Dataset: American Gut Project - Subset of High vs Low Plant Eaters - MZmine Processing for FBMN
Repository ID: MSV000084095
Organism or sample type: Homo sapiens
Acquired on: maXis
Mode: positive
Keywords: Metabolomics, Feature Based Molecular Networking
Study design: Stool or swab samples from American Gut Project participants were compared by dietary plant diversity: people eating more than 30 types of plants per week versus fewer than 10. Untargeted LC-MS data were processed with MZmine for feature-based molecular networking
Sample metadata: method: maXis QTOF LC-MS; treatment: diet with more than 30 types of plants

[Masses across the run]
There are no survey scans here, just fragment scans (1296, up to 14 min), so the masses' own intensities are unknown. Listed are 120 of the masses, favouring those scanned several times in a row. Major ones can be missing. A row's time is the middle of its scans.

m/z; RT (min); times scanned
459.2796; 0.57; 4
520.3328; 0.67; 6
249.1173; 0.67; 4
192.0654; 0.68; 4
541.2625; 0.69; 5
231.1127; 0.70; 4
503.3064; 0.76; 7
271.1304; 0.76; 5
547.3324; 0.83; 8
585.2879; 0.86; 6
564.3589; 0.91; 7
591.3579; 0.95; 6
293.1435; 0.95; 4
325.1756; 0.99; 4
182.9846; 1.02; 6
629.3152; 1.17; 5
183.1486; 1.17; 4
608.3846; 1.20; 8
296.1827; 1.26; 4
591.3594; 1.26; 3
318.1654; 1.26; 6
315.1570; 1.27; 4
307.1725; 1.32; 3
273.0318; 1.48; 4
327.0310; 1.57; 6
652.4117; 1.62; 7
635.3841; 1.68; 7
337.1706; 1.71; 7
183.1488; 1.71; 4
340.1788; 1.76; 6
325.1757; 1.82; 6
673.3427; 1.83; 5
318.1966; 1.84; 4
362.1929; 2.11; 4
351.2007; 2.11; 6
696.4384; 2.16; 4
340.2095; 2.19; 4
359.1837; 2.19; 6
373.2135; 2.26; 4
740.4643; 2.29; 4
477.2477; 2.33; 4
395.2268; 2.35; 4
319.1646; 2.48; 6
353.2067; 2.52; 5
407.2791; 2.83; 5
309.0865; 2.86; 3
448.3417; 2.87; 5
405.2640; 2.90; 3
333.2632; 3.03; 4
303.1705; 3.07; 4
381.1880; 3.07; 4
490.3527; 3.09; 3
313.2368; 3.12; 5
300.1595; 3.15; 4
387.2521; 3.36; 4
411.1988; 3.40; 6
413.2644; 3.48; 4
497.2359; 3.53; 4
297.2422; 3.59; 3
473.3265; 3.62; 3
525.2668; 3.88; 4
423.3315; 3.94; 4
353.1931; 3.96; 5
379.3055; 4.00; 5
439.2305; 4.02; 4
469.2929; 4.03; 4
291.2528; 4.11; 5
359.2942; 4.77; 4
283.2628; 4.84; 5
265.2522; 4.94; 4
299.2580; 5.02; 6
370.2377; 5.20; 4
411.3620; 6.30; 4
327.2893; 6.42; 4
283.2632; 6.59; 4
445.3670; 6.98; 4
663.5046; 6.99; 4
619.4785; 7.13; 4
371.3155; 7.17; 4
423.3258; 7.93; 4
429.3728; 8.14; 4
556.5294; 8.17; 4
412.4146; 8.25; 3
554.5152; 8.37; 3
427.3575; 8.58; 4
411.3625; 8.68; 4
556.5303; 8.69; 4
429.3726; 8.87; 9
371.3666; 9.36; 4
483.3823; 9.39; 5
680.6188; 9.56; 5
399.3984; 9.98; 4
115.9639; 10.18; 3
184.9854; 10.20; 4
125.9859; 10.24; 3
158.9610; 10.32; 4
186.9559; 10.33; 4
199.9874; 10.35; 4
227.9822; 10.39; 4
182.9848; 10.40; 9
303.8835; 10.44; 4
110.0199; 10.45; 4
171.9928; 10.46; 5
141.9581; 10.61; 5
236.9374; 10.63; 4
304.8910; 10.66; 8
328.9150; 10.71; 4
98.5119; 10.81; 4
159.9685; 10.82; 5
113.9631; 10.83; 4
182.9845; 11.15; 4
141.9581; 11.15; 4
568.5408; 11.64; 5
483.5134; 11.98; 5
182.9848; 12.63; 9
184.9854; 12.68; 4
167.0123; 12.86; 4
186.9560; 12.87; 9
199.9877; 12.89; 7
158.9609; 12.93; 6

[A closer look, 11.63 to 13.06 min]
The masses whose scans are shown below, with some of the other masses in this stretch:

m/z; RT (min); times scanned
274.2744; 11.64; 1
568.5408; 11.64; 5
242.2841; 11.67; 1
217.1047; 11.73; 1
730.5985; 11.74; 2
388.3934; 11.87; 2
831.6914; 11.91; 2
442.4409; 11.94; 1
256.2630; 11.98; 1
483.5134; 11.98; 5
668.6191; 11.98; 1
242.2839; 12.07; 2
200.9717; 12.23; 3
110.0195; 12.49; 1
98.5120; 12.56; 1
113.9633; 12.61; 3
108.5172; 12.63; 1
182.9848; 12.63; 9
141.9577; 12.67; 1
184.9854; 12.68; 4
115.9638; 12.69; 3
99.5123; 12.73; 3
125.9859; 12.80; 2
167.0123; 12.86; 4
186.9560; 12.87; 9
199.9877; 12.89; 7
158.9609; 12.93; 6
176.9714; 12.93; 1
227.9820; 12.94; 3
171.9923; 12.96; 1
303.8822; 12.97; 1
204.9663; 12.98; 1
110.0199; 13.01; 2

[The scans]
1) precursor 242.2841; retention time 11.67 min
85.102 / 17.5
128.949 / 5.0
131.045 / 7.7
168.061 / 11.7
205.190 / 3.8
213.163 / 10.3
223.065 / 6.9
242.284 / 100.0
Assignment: Ion formula C16H36N+; adduct and structure open.

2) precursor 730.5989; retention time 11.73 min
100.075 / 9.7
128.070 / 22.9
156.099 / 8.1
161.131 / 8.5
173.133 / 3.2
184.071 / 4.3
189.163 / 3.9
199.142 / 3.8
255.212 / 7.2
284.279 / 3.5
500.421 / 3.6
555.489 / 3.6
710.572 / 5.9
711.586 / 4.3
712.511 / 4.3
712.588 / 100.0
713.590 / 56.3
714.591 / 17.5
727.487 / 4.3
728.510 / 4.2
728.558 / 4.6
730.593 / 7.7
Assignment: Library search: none. Formula: undetermined. Precursor loses H2O to 712.588. Low-mass fragments fit 161.131 C12H17+, 128.070 C6H10NO2+, 100.075 C5H10NO+.

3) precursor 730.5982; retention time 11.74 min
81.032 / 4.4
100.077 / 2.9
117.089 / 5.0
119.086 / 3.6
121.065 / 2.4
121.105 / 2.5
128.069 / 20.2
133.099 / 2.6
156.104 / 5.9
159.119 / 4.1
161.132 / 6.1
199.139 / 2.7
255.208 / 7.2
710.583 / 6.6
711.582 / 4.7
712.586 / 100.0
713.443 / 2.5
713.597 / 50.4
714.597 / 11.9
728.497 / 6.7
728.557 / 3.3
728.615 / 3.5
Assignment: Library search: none. Formula: undetermined. Precursor loses H2O to 712.586. Low-mass fragments fit 161.132 C12H17+.

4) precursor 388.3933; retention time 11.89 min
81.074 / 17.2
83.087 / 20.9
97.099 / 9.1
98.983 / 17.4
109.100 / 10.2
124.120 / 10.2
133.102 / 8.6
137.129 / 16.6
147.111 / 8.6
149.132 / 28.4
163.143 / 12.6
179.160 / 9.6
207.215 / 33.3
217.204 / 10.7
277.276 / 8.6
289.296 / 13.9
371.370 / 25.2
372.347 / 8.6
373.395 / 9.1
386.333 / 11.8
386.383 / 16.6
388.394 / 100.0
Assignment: Best ion formula, uncertain: C27H50N+. Much of the strong signal is not assigned to this ion.

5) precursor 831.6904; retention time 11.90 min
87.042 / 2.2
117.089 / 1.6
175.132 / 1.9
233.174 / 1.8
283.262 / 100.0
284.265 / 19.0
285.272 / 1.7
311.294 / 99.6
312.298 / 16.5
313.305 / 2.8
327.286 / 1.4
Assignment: Best ion formula, uncertain: C48H95O10+. Another ion of the same compound would help confirm this.

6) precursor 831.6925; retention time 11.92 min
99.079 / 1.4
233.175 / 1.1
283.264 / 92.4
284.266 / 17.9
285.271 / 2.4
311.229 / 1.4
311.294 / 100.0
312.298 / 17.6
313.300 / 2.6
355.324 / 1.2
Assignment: Best ion formula, uncertain: C48H95O10+. Another ion of the same compound would help confirm this.

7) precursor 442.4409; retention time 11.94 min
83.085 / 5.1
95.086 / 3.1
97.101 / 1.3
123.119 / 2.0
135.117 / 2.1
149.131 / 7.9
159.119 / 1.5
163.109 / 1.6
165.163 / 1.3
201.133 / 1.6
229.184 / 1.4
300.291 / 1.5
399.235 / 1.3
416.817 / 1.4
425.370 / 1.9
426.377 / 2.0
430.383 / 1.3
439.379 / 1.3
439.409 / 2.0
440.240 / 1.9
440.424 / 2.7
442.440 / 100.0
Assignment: Best ion formula, uncertain: C31H56N+.

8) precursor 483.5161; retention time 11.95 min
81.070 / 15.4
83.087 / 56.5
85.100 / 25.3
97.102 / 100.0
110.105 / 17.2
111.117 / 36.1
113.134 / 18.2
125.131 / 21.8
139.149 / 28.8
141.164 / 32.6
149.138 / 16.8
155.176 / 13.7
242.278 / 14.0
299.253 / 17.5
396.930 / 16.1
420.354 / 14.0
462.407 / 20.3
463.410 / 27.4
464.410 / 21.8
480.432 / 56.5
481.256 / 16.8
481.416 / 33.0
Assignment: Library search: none. Formula: undetermined. Low-mass fragments fit 97.102 C7H13+, 85.100 C6H13+, 81.070 C6H9+.

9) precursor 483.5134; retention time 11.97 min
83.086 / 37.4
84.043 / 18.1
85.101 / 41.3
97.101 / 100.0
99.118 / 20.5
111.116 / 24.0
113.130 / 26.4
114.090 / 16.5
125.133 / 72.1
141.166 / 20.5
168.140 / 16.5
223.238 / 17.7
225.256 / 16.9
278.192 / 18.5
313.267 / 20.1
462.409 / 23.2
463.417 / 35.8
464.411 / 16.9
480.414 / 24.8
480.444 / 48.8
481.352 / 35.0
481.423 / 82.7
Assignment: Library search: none. Formula: undetermined. Low-mass fragments fit 111.116 C8H15+, 97.101 C7H13+, 85.101 C6H13+, 83.086 C6H11+.

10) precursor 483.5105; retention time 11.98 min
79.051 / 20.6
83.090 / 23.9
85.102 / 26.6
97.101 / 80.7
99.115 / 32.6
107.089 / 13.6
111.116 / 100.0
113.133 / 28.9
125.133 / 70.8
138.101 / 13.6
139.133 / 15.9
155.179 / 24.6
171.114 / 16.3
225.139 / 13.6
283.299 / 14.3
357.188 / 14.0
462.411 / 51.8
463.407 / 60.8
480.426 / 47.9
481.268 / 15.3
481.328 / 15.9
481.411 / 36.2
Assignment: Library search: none. Formula: undetermined. Low-mass fragments fit 155.179 C11H23+, 97.101 C7H13+.

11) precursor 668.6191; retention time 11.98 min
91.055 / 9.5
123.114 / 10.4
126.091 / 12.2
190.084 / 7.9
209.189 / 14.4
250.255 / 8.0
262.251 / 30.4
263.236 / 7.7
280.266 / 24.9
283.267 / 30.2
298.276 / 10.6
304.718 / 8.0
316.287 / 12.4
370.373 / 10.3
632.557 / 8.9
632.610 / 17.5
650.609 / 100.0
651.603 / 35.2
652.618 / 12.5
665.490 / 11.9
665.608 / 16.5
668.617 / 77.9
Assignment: Probably Cer 41:1;O4, C41H81NO5, as [M+H]+.

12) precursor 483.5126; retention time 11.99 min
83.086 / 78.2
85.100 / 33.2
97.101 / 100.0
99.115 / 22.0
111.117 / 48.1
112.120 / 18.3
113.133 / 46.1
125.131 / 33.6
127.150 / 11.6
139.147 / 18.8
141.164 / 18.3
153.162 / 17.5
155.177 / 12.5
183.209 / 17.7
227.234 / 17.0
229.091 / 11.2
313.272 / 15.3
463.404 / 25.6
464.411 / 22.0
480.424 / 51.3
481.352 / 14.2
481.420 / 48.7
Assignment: Best ion formula, uncertain: C32H67O2+.

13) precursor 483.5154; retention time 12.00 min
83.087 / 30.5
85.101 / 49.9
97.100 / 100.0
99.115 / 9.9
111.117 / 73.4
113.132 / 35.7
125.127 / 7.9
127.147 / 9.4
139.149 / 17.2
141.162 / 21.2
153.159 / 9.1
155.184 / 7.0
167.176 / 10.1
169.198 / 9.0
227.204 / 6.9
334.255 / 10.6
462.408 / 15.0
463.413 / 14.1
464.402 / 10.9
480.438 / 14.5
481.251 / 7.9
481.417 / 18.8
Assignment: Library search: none. Formula: undetermined. Low-mass fragments fit 127.147 C9H19+, 113.132 C8H17+, 111.117 C8H15+, 97.100 C7H13+, 85.101 C6H13+.

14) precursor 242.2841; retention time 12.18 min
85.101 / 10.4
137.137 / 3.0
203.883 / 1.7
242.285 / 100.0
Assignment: Ion formula C16H36N+; adduct and structure open. Likely class: Organonitrogen compounds.

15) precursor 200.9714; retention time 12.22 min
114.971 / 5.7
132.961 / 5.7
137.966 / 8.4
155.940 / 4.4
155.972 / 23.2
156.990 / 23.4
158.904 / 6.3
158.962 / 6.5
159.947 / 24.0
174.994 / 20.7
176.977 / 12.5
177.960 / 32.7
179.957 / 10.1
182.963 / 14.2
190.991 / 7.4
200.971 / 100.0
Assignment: Reads as inorganic or metal-containing ion.

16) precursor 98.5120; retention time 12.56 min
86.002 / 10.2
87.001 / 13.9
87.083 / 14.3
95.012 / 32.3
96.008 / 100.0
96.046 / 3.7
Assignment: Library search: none. Formula: undetermined.

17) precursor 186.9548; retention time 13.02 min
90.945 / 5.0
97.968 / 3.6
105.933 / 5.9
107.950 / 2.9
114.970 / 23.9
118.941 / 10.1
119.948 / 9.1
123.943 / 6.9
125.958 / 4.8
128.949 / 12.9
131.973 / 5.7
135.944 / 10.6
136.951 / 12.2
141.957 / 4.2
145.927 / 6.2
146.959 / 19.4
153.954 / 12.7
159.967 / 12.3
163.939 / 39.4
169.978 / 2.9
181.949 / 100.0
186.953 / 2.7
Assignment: Reads as inorganic or metal-containing ion.

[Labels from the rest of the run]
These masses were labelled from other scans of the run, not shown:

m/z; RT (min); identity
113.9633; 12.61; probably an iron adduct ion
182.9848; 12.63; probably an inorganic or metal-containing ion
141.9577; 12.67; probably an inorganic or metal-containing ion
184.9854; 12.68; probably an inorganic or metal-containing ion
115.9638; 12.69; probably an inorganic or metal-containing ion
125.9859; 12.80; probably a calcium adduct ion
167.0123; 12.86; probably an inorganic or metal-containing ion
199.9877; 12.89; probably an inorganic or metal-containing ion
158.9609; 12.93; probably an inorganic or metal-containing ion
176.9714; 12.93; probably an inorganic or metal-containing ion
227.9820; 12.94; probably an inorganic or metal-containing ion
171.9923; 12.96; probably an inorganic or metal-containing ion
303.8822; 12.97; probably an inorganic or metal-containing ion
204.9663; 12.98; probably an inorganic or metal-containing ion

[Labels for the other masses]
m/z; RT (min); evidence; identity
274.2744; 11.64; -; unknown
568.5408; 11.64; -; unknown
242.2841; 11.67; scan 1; probably C16H36N+
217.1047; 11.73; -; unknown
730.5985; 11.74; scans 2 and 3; unknown
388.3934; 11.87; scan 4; tentatively C27H50N+ (the spectrum may be mixed)
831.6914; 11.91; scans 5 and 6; tentatively C48H95O10+
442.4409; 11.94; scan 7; tentatively C31H56N+
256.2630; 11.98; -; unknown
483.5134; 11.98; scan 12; tentatively C32H67O2+
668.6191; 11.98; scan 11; likely Cer 41:1;O4, C41H81NO5 [M+H]+
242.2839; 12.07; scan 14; C16H36N+
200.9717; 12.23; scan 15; probably an inorganic or metal-containing ion
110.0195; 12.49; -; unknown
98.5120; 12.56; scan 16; unknown
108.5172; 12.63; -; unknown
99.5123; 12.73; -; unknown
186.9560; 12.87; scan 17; probably an inorganic or metal-containing ion
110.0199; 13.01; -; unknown